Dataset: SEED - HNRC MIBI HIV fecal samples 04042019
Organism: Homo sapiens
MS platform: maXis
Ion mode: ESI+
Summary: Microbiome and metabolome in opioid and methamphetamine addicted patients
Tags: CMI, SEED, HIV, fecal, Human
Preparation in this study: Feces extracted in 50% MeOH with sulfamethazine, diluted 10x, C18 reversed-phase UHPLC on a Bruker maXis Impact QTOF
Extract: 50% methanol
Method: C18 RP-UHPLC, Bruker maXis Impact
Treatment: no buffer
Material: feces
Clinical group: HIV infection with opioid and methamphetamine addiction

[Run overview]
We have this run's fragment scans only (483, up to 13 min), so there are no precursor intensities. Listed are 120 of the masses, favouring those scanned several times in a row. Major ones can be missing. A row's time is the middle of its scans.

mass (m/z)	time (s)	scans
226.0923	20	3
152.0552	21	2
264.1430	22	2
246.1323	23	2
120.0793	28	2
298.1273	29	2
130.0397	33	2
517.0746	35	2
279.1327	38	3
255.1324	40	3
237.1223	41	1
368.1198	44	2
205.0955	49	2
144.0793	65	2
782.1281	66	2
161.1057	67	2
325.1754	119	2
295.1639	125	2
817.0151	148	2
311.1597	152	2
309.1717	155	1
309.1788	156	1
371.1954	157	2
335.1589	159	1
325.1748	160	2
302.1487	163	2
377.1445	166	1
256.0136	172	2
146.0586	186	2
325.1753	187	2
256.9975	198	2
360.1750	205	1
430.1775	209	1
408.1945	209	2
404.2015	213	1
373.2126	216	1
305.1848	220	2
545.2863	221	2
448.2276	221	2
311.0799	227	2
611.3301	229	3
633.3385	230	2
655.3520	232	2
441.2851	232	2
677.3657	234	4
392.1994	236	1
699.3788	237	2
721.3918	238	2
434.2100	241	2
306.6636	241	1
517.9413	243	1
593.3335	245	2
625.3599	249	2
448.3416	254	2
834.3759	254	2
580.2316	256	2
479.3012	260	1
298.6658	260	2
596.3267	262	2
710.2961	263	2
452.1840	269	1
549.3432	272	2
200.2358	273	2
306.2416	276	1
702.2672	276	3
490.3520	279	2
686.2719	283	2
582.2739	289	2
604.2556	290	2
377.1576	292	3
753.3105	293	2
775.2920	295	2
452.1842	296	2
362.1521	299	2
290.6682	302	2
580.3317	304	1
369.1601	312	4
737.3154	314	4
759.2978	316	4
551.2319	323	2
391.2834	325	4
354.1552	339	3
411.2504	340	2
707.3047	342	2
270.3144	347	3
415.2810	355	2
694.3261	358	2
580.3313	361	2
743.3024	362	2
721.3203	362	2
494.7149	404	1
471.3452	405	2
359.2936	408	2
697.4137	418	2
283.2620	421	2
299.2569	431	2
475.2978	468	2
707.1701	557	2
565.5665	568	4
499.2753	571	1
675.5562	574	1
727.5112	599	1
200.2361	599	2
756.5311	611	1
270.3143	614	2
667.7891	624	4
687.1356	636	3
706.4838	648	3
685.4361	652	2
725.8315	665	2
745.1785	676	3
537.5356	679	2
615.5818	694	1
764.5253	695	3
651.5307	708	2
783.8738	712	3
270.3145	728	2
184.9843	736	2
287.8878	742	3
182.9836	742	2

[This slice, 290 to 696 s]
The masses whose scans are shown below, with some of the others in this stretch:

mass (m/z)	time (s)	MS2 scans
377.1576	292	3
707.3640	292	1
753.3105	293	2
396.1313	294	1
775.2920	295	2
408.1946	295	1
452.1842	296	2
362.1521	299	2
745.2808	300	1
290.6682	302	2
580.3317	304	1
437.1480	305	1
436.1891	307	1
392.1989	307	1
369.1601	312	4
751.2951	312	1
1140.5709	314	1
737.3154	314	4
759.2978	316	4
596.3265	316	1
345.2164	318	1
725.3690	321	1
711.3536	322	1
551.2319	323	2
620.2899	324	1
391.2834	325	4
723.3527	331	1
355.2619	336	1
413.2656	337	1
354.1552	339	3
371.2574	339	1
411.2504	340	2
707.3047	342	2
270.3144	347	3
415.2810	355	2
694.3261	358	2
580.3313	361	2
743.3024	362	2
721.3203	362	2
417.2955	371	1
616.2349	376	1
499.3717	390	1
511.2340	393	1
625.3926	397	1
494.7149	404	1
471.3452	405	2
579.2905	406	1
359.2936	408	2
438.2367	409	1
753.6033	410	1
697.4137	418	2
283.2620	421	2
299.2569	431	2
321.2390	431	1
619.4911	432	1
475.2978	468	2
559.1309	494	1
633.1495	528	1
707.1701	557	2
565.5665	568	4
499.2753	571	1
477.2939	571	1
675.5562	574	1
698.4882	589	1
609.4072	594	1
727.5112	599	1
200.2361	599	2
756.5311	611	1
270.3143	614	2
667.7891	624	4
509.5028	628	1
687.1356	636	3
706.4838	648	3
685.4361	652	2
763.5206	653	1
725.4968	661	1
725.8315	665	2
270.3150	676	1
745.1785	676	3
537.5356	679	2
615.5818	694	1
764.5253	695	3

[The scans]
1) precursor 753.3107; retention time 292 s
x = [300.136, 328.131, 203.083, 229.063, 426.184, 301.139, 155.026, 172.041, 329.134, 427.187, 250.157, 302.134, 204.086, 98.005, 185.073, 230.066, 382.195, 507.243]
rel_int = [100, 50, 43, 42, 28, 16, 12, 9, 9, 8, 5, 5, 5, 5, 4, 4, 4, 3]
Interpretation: [M+H]+ of C37H48N6O7S2; best candidate, uncertain: CC(C)C(NC(=O)N(C)Cc1csc(C(C)(O)CO)n1)C(=O)NC(Cc1ccccc1)CC(O)C(Cc1ccccc1)NC(=O)OCc1cncs1. Estimated probability 0.56. Class: Carboxylic acids and derivatives. This scan alone may not settle the call.
Fragment ions: 172.041 = C7H10NO2S+; 155.026 = C6H7N2OS+; 98.005 = C4H4NS+
Possible structures for C37H48N6O7S2 [M+H]+ (probability): CC(C)C(NC(=O)N(C)Cc1csc(C(C)(O)CO)n1)C(=O)NC(Cc1ccccc1)CC(O)C(Cc1ccccc1)NC(=O)OCc1cncs1 (56%); CC(C)C(NC(=O)N(C)Cc1csc(C(C)(C)OO)n1)C(=O)NC(Cc1ccccc1)CC(O)C(Cc1ccccc1)NC(=O)OCc1cncs1 (6%); not listed (38%)

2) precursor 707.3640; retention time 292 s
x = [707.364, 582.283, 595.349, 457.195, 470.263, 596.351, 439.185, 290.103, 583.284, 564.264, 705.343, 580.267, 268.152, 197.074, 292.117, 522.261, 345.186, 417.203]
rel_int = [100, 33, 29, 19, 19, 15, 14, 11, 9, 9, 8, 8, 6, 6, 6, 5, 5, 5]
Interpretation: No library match. Ranked ion formulas (unconfirmed): C43H51N2O7+ 0.17.

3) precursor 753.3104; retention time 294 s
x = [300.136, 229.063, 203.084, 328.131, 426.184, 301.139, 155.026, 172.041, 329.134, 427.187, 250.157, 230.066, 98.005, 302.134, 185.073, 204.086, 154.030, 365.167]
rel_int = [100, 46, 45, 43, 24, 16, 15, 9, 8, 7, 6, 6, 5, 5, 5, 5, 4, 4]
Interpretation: [M+H]+ of C37H48N6O7S2; best candidate, uncertain: CC(C)C(NC(=O)N(C)Cc1csc(C(C)(O)CO)n1)C(=O)NC(Cc1ccccc1)CC(O)C(Cc1ccccc1)NC(=O)OCc1cncs1. Estimated probability 0.63. Class: Carboxylic acids and derivatives.
Fragment ions: 185.073 = C8H13N2OS+; 172.041 = C7H10NO2S+; 155.026 = C6H7N2OS+; 154.030 = C7H8NOS+; 98.005 = C4H4NS+
Possible structures for C37H48N6O7S2 [M+H]+ (probability): CC(C)C(NC(=O)N(C)Cc1csc(C(C)(O)CO)n1)C(=O)NC(Cc1ccccc1)CC(O)C(Cc1ccccc1)NC(=O)OCc1cncs1 (63%); CC(C)C(NC(=O)N(C)Cc1csc(C(C)(C)OO)n1)C(=O)NC(Cc1ccccc1)CC(O)C(Cc1ccccc1)NC(=O)OCc1cncs1 (8%); not listed (29%)

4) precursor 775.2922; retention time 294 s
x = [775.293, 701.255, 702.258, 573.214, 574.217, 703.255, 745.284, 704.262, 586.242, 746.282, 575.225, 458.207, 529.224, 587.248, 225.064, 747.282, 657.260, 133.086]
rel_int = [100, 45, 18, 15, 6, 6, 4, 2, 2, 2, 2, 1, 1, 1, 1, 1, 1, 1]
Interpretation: Elutes with scan 1, and together they fit one molecule, C37H48N6O7S2, as [M+H]+ there and [M+Na]+ here. So this ion is probably C37H48N6NaO7S2+.
Possible structures for C37H48N6O7S2 [M+Na]+ (probability): CC(C)C(NC(=O)N(C)Cc1csc(C(C)(O)CO)n1)C(=O)NC(Cc1ccccc1)CC(O)C(Cc1ccccc1)NC(=O)OCc1cncs1 (24%); CC(C)C(NC(=O)N(C)Cc1csc(C(C)(C)OO)n1)C(=O)NC(Cc1ccccc1)CC(O)C(Cc1ccccc1)NC(=O)OCc1cncs1 (18%); not listed (58%)

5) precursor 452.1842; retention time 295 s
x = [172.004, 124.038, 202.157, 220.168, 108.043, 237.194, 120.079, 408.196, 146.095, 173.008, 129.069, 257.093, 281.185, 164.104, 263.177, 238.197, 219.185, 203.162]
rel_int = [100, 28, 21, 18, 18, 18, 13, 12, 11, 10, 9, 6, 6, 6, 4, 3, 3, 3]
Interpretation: Best ion formula, uncertain: C21H30N3O6S+. Estimated probability 0.67. Class: Benzene and substituted derivatives.
Fragment ions: 408.196 = C20H30N3O4S+ loss of CO2; 237.194 = C14H25N2O+; 202.157 = C14H20N+; 172.004 = C6H6NO3S+; 164.104 = C10H14NO+; 146.095 = C10H12N+; 129.069 = C10H9+; 124.038 = C6H6NO2+; 120.079 = C8H10N+; 108.043 = C6H6NO+

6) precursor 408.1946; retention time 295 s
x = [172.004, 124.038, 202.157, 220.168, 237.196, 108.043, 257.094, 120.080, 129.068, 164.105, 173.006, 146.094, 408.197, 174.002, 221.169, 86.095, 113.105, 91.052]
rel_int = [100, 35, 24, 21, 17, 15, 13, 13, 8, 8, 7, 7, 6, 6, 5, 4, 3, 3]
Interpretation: [M+H]+ of C20H29N3O4S; a weak lead is CC(C)CN(CC(O)C(N)Cc1ccccc1)S(=O)(=O)c1ccc(N)c(O)c1 or something close to it. Estimated probability 0.51. Class: Benzene and substituted derivatives.
Fragment ions: 237.196 = C14H25N2O+; 202.157 = C14H20N+; 172.004 = C6H6NO3S+; 164.105 = C10H14NO+; 146.094 = C10H12N+; 129.068 = C10H9+; 124.038 = C6H6NO2+; 120.080 = C8H10N+; 108.043 = C6H6NO+; 86.095 = C5H12N+
Possible structures for C20H29N3O4S [M+H]+ (probability): CC(C)CN(CC(O)C(N)Cc1ccccc1)S(=O)(=O)c1ccc(N)c(O)c1 (27%); CC(C)CN(CC(O)C(N)Cc1ccccc1)S(=O)(=O)c1ccc(O)c(N)c1 (11%); CC(C)CN(CC(O)C(N)Cc1ccccc1)S(=O)(=O)c1ccc(NO)cc1 (4%); not listed (58%)

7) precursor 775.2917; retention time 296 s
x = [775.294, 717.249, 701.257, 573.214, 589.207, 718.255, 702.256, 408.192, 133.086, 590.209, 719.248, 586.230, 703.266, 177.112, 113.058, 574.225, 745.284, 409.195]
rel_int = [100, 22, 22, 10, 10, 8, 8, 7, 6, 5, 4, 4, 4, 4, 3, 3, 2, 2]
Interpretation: Comes out with scan 1, and the two masses fit one molecule, C37H48N6O7S2, as [M+H]+ there and [M+Na]+ here. So this ion is probably C37H48N6NaO7S2+.
Fragment ions: 702.256 = C36H45N3NaO6S2+ loss of CH3N3O; 113.058 = C6H9O2+
Possible structures for C37H48N6O7S2 [M+Na]+ (probability): CC(C)C(NC(=O)N(C)Cc1csc(C(C)(O)CO)n1)C(=O)NC(Cc1ccccc1)CC(O)C(Cc1ccccc1)NC(=O)OCc1cncs1 (24%); CC(C)C(NC(=O)N(C)Cc1csc(C(C)(C)OO)n1)C(=O)NC(Cc1ccccc1)CC(O)C(Cc1ccccc1)NC(=O)OCc1cncs1 (18%); not listed (58%)

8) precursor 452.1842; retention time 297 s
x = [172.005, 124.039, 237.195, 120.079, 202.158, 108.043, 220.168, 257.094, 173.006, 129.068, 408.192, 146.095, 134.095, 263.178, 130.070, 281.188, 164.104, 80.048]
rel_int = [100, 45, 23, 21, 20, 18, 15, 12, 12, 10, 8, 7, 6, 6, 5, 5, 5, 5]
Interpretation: Best ion formula, uncertain: C21H30N3O6S+. Estimated probability 0.67. Class: Benzene and substituted derivatives.
Fragment ions: 408.192 = C20H30N3O4S+ loss of CO2; 237.195 = C14H25N2O+; 220.168 = C14H22NO+; 202.158 = C14H20N+; 172.005 = C6H6NO3S+; 164.104 = C10H14NO+; 146.095 = C10H12N+; 134.095 = C9H12N+; 129.068 = C10H9+; 124.039 = C6H6NO2+; 120.079 = C8H10N+; 108.043 = C6H6NO+; 80.048 = C5H6N+

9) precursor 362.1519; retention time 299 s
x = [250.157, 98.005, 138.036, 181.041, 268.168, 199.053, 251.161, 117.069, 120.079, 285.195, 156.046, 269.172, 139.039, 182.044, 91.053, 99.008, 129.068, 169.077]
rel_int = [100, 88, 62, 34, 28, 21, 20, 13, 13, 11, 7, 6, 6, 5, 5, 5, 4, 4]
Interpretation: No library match. Ranked ion formulas (unconfirmed): C18H24N3O3S+ 0.39.

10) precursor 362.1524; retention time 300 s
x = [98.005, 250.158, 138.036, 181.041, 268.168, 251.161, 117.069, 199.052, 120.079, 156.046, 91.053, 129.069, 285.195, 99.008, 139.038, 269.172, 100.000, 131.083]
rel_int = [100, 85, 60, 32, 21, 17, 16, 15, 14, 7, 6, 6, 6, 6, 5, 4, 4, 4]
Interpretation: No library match. Ranked ion formulas (unconfirmed): C18H24N3O3S+ 0.35.

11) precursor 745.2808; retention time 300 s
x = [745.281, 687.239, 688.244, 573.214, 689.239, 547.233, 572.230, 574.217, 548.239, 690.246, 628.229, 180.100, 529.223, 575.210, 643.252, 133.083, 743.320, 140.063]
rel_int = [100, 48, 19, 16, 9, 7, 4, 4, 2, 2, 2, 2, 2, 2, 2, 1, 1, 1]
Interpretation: Best ion formula, uncertain: C36H46N6NaO6S2+. Estimated probability 0.59.
Possible structures for C36H46N6O6S2 [M+Na]+ (probability): CC(C)C(NC(=O)NCc1csc(C(C)(C)O)n1)C(=O)NC(Cc1ccccc1)CC(O)C(Cc1ccccc1)NC(=O)OCc1cncs1 (in silico) (17%); not listed (83%)

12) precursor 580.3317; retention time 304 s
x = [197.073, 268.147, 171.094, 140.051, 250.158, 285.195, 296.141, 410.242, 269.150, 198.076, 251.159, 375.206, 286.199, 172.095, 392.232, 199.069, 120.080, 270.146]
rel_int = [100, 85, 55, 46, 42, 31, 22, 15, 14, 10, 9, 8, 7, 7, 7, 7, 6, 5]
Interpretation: [M+H]+ of C32H45N5O3S; a weak lead is CC(C)c1nc(CN(C)C(=O)NC(C(=O)NC(Cc2ccccc2)CC(O)C(N)Cc2ccccc2)C(C)C)cs1 or something close to it. Estimated probability 0.52. Class: Carboxylic acids and derivatives.
Fragment ions: 270.146 = C17H20NO2+; 268.147 = C13H22N3OS+; 197.073 = C9H13N2OS+; 171.094 = C8H15N2S+; 140.051 = C7H10NS+; 120.080 = C8H10N+
Possible structures for C32H45N5O3S [M+H]+ (probability): CC(C)c1nc(CN(C)C(=O)NC(C(=O)NC(Cc2ccccc2)CC(O)C(N)Cc2ccccc2)C(C)C)cs1 (48%); not listed (52%)

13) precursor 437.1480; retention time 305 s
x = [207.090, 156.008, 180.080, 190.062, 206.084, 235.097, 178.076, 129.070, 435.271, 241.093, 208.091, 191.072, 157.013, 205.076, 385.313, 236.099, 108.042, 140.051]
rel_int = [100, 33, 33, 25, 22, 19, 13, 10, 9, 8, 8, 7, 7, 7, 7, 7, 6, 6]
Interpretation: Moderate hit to Losartan carboxylic acid, c1(Cn2c(CCCC)nc(Cl)c2C(=O)O)ccc(-c2ccccc2-c2nn[nH]n2)cc1; C22H21ClN6O2 as [M+H]+. The formula is firmer than the structure. (Benzenoids / Benzene and substituted derivatives).
Fragment ions: 180.080 = C13H10N+

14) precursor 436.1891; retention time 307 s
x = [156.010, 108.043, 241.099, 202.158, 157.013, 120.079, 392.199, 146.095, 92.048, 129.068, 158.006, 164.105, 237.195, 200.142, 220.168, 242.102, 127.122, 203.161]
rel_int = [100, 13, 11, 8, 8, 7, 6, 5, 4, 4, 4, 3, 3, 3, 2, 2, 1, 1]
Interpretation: Likely CC(C)CN(CC(O)C(Cc1ccccc1)NC(=O)O)S(=O)(=O)c1ccc(N)cc1 (C21H29N3O5S, [M+H]+). Estimated probability 0.74. Class: Benzene and substituted derivatives.
Fragment ions: 392.199 = C20H30N3O3S+ loss of CO2; 202.158 = C14H20N+; 156.010 = C6H6NO2S+; 146.095 = C10H12N+; 129.068 = C10H9+; 120.079 = C8H10N+; 108.043 = C6H6NO+; 92.048 = C6H6N+
Possible structures for C21H29N3O5S [M+H]+ (probability): CC(C)CN(CC(O)C(Cc1ccccc1)NC(=O)O)S(=O)(=O)c1ccc(N)cc1 (74%); not listed (26%)

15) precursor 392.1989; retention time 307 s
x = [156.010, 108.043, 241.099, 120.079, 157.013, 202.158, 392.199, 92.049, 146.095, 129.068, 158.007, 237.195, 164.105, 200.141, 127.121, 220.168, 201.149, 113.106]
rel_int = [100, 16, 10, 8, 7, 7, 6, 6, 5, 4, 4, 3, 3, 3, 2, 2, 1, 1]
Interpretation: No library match. Ranked ion formulas (unconfirmed): C20H30N3O3S+ 0.13.

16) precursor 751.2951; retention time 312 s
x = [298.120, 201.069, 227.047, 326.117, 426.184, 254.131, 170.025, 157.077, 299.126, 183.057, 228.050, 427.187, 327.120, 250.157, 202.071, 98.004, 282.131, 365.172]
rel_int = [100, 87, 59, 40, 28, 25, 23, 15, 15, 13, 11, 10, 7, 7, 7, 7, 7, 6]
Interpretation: Best ion formula, uncertain: C37H47N6O7S2+. Estimated probability 0.68. Class: Carboxylic acids and derivatives.
Fragment ions: 183.057 = C8H11N2OS+; 170.025 = C7H8NO2S+; 157.077 = C7H13N2S+; 98.004 = C4H4NS+
Possible structures for C37H46N6O7S2 [M+H]+ (probability): CC(C(=O)O)c1nc(CN(C)C(=O)NC(C(=O)NC(Cc2ccccc2)CC(O)C(Cc2ccccc2)NC(=O)OCc2cncs2)C(C)C)cs1 (in silico) (16%); not listed (84%)

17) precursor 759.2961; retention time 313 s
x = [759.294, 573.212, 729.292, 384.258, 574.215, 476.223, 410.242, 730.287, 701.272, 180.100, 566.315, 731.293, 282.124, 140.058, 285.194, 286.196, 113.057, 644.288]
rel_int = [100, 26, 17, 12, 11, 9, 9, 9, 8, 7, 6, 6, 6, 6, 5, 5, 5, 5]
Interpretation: Best ion formula, uncertain: C37H48N6NaO6S2+. Estimated probability 0.56.
Fragment ions: 759.294 = C37H48N6NaO6S2+ (precursor); 731.293 = C36H48N6NaO5S2+ loss of CO; 701.272 = C36H46N4NaO5S2+ loss of CH2N2O; 180.100 = C10H14NO2+
Possible structures for C37H48N6O6S2 [M+Na]+ (probability): Hydroxy Ritonavir, CC(C)C(NC(=O)N(C)Cc1csc(C(C)(C)O)n1)C(=O)NC(Cc1ccccc1)CC(O)C(Cc1ccccc1)NC(=O)OCc1cncs1 (40%); not listed (60%)

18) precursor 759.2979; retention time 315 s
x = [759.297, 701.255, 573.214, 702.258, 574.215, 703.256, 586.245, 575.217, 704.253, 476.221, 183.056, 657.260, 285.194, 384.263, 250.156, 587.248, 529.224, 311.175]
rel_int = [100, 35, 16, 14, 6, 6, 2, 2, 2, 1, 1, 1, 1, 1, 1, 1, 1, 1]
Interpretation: Best ion formula, uncertain: C37H48N6NaO6S2+.

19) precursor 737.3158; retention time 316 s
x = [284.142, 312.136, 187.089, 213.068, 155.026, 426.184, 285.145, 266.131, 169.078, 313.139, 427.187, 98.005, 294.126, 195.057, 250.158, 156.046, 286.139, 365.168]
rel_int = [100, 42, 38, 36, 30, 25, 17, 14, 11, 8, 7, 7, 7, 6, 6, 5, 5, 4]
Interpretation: [M+H]+ of C37H48N6O6S2; best candidate, uncertain: Hydroxy Ritonavir, CC(C)C(NC(=O)N(C)Cc1csc(C(C)(C)O)n1)C(=O)NC(Cc1ccccc1)CC(O)C(Cc1ccccc1)NC(=O)OCc1cncs1. Estimated probability 0.67.
Fragment ions: 187.089 = C8H15N2OS+; 169.078 = C8H13N2S+; 156.046 = C7H10NOS+; 155.026 = C6H7N2OS+; 98.005 = C4H4NS+
Possible structures for C37H48N6O6S2 [M+H]+ (probability): Hydroxy Ritonavir, CC(C)C(NC(=O)N(C)Cc1csc(C(C)(C)O)n1)C(=O)NC(Cc1ccccc1)CC(O)C(Cc1ccccc1)NC(=O)OCc1cncs1 (67%); not listed (33%)

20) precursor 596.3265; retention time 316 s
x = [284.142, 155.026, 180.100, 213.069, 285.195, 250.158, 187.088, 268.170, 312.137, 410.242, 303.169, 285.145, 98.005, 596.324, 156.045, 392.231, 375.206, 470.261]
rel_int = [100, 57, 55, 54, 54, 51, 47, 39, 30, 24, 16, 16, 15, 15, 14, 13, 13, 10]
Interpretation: Likely formula C32H45N5O4S ([M+H]+, ion C32H46N5O4S+). This scan alone may not settle the call. Estimated probability 0.87.
Fragment ions: 596.324 = C32H46N5O4S+ (precursor); 187.088 = C8H15N2OS+; 180.100 = C10H14NO2+; 155.026 = C6H7N2OS+; 98.005 = C4H4NS+
Possible structures for C32H45N5O4S [M+H]+ (probability): CC(C)C(NC(=O)N(C)Cc1csc(C(C)(C)O)n1)C(=O)NC(Cc1ccccc1)CC(O)C(N)Cc1ccccc1 (45%); CC(C)C1=NC(CN(C)C(=O)NC(C(=O)NC(Cc2ccccc2)CC(O)C(N)Cc2ccccc2)C(C)C)=CS1=O (3%); CC(C)c1scc(CN(C)C(=O)NC(C(=O)NC(Cc2ccccc2)CC(O)C(N)Cc2ccccc2)C(C)C)[n+]1[O-] (3%); not listed (49%)

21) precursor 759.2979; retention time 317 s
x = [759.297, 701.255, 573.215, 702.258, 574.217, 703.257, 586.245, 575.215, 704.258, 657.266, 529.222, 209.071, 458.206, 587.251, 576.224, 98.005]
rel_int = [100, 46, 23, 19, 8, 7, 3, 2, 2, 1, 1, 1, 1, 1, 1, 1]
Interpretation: Comes out with scan 19, and the two masses fit one molecule, C37H48N6O6S2, as [M+H]+ there and [M+Na]+ here. The ion is then C37H48N6NaO6S2+.

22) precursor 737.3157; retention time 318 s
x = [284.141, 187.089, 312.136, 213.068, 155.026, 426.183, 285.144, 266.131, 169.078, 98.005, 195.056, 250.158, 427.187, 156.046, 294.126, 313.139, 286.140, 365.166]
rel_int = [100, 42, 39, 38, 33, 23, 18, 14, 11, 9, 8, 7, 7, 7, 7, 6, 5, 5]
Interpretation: [M+H]+ of C37H48N6O6S2; best candidate, uncertain: Hydroxy Ritonavir, CC(C)C(NC(=O)N(C)Cc1csc(C(C)(C)O)n1)C(=O)NC(Cc1ccccc1)CC(O)C(Cc1ccccc1)NC(=O)OCc1cncs1. Estimated probability 0.67. Class: Carboxylic acids and derivatives.
Fragment ions: 195.056 = C9H11N2OS+; 187.089 = C8H15N2OS+; 169.078 = C8H13N2S+; 156.046 = C7H10NOS+; 155.026 = C6H7N2OS+; 98.005 = C4H4NS+
Possible structures for C37H48N6O6S2 [M+H]+ (probability): Hydroxy Ritonavir, CC(C)C(NC(=O)N(C)Cc1csc(C(C)(C)O)n1)C(=O)NC(Cc1ccccc1)CC(O)C(Cc1ccccc1)NC(=O)OCc1cncs1 (67%); not listed (33%)

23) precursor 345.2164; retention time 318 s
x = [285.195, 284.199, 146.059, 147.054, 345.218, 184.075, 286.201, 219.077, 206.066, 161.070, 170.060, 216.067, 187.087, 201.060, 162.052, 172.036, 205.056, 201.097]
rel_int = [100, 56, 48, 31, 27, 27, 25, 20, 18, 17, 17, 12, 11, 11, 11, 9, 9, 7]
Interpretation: Likely formula C20H28N2O3 ([M+H]+, ion C20H29N2O3+). Estimated probability 0.84.
Fragment ions: 285.195 = C18H25N2O+ loss of C2H4O2; 284.199 = C19H26NO+ loss of CH3NO2; 219.077 = C11H11N2O3+; 172.036 = C10H6NO2+; 162.052 = C9H8NO2+; 161.070 = C9H9N2O+; 147.054 = C8H7N2O+; 146.059 = C9H8NO+

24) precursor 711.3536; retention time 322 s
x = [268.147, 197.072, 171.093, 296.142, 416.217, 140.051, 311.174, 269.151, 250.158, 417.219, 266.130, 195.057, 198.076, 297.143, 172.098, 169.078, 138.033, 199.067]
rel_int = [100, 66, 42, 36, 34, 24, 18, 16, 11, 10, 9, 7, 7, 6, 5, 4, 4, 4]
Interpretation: Likely formula C36H50N6O7S ([M+H]+, ion C36H51N6O7S+). Estimated probability 0.82. Class: Carboxylic acids and derivatives.
Fragment ions: 197.072 = C9H13N2OS+; 171.093 = C8H15N2S+; 140.051 = C7H10NS+

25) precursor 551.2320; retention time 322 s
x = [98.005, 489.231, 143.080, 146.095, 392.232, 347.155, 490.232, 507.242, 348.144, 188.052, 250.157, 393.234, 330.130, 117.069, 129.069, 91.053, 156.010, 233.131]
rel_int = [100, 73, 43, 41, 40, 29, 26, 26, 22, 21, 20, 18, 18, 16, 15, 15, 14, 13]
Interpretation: [M+H]+ of C29H34N4O5S; best candidate, uncertain: CC(C)C1NC(=O)N(C(Cc2ccccc2)CC(O)C(Cc2ccccc2)NC(=O)OCc2cncs2)C1=O. Estimated probability 0.68.
Fragment ions: 507.242 = C28H35N4O3S+ loss of CO2; 156.010 = C6H6NO2S+; 146.095 = C10H12N+; 143.080 = C6H11N2O2+; 129.069 = C10H9+; 117.069 = C9H9+; 98.005 = C4H4NS+; 91.053 = C7H7+
Possible structures for C29H34N4O5S [M+H]+ (probability): CC(C)C1NC(=O)N(C(Cc2ccccc2)CC(O)C(Cc2ccccc2)NC(=O)OCc2cncs2)C1=O (68%); CC(C)C1NC(=O)N(C(Cc2ccccc2)CC(O)C(Cc2ccccc2)N(Cc2cncs2)C(=O)O)C1=O (5%); not listed (27%)

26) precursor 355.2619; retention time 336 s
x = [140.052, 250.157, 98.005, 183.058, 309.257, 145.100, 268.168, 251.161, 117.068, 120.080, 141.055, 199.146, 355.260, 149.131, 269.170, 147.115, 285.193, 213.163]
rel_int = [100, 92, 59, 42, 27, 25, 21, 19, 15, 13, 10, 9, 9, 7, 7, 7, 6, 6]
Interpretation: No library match. No confident formula. Neutral losses: CH2O2 to 309.257. Low-mass fragments fit 145.100 C11H13+, 120.080 C8H10N+.

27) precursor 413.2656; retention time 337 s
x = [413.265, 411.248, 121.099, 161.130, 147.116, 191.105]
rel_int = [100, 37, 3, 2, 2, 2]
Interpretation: The ion is C24H38NaO4+. This ion alone may not settle the call.

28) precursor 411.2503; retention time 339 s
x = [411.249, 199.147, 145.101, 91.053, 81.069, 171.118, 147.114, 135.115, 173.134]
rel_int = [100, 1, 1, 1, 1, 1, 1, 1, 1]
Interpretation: Likely formula C24H36O4 ([M+Na]+, ion C24H36NaO4+). This scan alone may not settle the call. Estimated probability 0.85.
Fragment ions: 411.249 = C24H36NaO4+ (precursor); 199.147 = C15H19+; 145.101 = C11H13+; 135.115 = C10H15+; 91.053 = C7H7+; 81.069 = C6H9+
Possible structures for C24H36O4 [M+Na]+ (probability): 3,12-Diketocholanic acid, CC(CCC(=O)O)C1CCC2C3CCC4CC(=O)CCC4(C)C3CC(=O)C12C (40%); 3,7-Diketocholanic acid, CC(CCC(=O)O)C1CCC2C3C(=O)CC4CC(=O)CCC4(C)C3CCC12C (9%); 7,12-Dioxo-5beta-cholan-24-oic acid, CC(CCC(=O)O)C1CCC2C3C(=O)CC4CCCCC4(C)C3CC(=O)C12C (4%); CC(CCCO)C1CCC2C3C(=O)CC4CC(=O)CCC4(C)C3CC(=O)C12C (3%); not listed (44%)

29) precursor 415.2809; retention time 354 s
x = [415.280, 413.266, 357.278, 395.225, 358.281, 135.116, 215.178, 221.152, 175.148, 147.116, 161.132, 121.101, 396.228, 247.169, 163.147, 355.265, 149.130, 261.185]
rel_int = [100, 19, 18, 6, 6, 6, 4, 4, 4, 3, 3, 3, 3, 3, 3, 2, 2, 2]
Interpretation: The ion is C24H40NaO4+. Estimated probability 1.00. Class: Steroids and steroid derivatives.
Fragment ions: 415.280 = C24H40NaO4+ (precursor); 357.278 = C24H37O2+; 261.185 = C17H25O2+; 247.169 = C16H23O2+; 221.152 = C14H21O2+; 215.178 = C16H23+; 175.148 = C13H19+; 163.147 = C12H19+; 161.132 = C12H17+; 147.116 = C11H15+; 135.116 = C10H15+; 121.101 = C9H13+

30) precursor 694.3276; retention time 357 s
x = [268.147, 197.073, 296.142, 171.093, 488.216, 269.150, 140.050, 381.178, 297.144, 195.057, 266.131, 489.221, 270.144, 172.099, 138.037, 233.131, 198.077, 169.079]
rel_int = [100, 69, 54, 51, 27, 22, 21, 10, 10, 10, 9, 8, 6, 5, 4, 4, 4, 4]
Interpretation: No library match. Ranked ion formulas (unconfirmed): C41H48N3O5S+ 0.13.

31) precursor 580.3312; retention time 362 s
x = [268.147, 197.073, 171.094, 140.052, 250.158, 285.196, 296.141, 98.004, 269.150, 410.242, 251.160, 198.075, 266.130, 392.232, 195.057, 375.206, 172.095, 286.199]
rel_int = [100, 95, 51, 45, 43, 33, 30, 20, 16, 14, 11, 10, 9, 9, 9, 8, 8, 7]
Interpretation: [M+H]+ of C32H45N5O3S; a weak lead is CC(C)c1nc(CN(C)C(=O)NC(C(=O)NC(Cc2ccccc2)CC(O)C(N)Cc2ccccc2)C(C)C)cs1 or something close to it. Estimated probability 0.52.
Fragment ions: 268.147 = C13H22N3OS+; 266.130 = C13H20N3OS+; 197.073 = C9H13N2OS+; 195.057 = C9H11N2OS+; 171.094 = C8H15N2S+; 140.052 = C7H10NS+; 98.004 = C4H4NS+
Possible structures for C32H45N5O3S [M+H]+ (probability): CC(C)c1nc(CN(C)C(=O)NC(C(=O)NC(Cc2ccccc2)CC(O)C(N)Cc2ccccc2)C(C)C)cs1 (46%); not listed (54%)

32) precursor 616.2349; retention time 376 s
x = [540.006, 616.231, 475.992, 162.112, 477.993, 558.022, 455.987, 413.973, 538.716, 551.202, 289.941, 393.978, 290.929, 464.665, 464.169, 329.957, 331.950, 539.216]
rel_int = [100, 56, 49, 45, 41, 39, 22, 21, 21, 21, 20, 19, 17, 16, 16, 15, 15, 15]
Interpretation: Best ion formula, uncertain: C35H35N3NaO6+. This ion alone may not settle the call. Much of the strong signal is not assigned to this ion.

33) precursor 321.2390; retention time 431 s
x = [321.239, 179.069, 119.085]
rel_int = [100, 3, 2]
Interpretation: Best ion formula, uncertain: C18H34NaO3+. This scan alone may not settle the call.

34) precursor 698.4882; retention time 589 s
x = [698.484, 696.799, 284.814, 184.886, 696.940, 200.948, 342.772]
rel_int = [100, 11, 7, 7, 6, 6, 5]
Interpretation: Best ion formula, uncertain: C40H69NNaO7+. This ion alone may not settle the call.

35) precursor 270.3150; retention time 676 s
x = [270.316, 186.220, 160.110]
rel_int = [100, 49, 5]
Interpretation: The ion is C18H40N+. This scan alone may not settle the call. Estimated probability 0.98.
Fragment ions: 270.316 = C18H40N+ (precursor); 186.220 = C12H28N+ loss of C6H12

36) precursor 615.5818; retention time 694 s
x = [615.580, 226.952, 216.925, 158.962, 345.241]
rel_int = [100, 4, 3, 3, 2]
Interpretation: Reads as inorganic or metal-containing ion. This scan alone may not settle the call. Estimated probability 0.78.

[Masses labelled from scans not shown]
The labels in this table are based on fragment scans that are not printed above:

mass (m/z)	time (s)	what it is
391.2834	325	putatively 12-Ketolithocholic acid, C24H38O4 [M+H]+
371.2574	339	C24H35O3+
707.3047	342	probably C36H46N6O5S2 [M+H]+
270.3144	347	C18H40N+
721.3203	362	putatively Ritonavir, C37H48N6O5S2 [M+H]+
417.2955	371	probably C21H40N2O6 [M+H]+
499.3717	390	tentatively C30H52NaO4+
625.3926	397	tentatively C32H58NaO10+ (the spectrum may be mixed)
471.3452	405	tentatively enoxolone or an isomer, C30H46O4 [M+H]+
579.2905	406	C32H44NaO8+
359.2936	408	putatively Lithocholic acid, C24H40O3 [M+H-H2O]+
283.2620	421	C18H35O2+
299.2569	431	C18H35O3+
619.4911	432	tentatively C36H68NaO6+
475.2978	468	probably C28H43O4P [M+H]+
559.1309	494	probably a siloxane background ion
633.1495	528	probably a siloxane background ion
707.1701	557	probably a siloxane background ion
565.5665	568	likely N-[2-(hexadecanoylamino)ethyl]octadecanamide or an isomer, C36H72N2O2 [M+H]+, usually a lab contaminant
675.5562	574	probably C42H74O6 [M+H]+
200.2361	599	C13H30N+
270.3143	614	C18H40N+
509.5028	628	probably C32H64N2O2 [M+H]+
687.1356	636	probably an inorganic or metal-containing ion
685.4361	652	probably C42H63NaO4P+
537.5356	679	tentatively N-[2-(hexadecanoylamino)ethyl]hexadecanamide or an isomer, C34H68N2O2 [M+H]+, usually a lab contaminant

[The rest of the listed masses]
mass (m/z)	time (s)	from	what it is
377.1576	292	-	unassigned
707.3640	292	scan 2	unassigned
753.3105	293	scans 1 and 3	tentatively CC(C)C(NC(=O)N(C)Cc1csc(C(C)(O)CO)n1)C(=O)NC(Cc1ccccc1)CC(O)C(Cc1ccccc1)NC(=O)OCc1cncs1, C37H48N6O7S2 [M+H]+
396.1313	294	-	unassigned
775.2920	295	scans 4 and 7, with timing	probably [M+Na]+ of the molecule that gives 753.3105 (C37H48N6O7S2)
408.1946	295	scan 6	tentatively CC(C)CN(CC(O)C(N)Cc1ccccc1)S(=O)(=O)c1ccc(N)c(O)c1 or an isomer, C20H29N3O4S [M+H]+
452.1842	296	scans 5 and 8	tentatively C21H30N3O6S+
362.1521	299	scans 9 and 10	unassigned
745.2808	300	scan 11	tentatively C36H46N6NaO6S2+
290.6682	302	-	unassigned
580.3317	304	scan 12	tentatively CC(C)c1nc(CN(C)C(=O)NC(C(=O)NC(Cc2ccccc2)CC(O)C(N)Cc2ccccc2)C(C)C)cs1 or an isomer, C32H45N5O3S [M+H]+
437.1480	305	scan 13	tentatively Losartan carboxylic acid or an isomer, C22H21ClN6O2 [M+H]+
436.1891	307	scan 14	likely CC(C)CN(CC(O)C(Cc1ccccc1)NC(=O)O)S(=O)(=O)c1ccc(N)cc1, C21H29N3O5S [M+H]+
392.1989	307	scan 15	unassigned
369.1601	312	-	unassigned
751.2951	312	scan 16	tentatively C37H47N6O7S2+
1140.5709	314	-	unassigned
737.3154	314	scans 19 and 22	tentatively Hydroxy Ritonavir, C37H48N6O6S2 [M+H]+
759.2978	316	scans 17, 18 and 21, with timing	probably [M+Na]+ of the molecule that gives 737.3154 (tentatively Hydroxy Ritonavir)
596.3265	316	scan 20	probably C32H45N5O4S [M+H]+
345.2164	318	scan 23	probably C20H28N2O3 [M+H]+
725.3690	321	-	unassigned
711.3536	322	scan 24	probably C36H50N6O7S [M+H]+
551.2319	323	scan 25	tentatively CC(C)C1NC(=O)N(C(Cc2ccccc2)CC(O)C(Cc2ccccc2)NC(=O)OCc2cncs2)C1=O, C29H34N4O5S [M+H]+
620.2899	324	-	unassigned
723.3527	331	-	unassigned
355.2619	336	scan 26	unassigned
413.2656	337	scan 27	probably C24H38NaO4+
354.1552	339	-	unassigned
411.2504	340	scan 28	probably C24H36O4 [M+Na]+
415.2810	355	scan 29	C24H40NaO4+
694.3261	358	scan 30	unassigned
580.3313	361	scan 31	tentatively CC(C)c1nc(CN(C)C(=O)NC(C(=O)NC(Cc2ccccc2)CC(O)C(N)Cc2ccccc2)C(C)C)cs1 or an isomer, C32H45N5O3S [M+H]+
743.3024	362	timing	probably [M+Na]+ of the molecule that gives 721.3203 (putatively Ritonavir)
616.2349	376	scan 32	tentatively C35H35N3NaO6+ (the spectrum may be mixed)
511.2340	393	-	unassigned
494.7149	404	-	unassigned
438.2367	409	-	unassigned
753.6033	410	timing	probably [2M+H]+ of the molecule that gives 359.2936 (putatively Lithocholic acid)
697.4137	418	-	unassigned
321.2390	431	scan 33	tentatively C18H34NaO3+
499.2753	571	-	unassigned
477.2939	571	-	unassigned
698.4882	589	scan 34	tentatively C40H69NNaO7+
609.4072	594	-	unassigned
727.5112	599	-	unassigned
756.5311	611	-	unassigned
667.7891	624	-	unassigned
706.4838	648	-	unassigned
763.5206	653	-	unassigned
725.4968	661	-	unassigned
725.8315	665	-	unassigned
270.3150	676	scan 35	probably C18H40N+
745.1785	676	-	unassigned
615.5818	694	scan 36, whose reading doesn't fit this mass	unassigned
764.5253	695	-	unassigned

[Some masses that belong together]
- At 293 s, 2 masses probably come from one molecule, tentatively CC(C)C(NC(=O)N(C)Cc1csc(C(C)(O)CO)n1)C(=O)NC(Cc1ccccc1)CC(O)C(Cc1ccccc1)NC(=O)OCc1cncs1 (C37H48N6O7S2): 753.3105 [M+H]+ and 775.2920 [M+Na]+.
- At 314 s, 2 masses probably come from one molecule, tentatively Hydroxy Ritonavir (C37H48N6O6S2): 737.3154 [M+H]+ and 759.2978 [M+Na]+.
- At 362 s, 2 masses probably come from one molecule, putatively Ritonavir (C37H48N6O5S2): 721.3203 [M+H]+ and 743.3024 [M+Na]+.
- At 408 s, 2 masses probably come from one molecule, putatively Lithocholic acid (C24H40O3): 359.2936 [M+H-H2O]+ and 753.6033 [2M+H]+.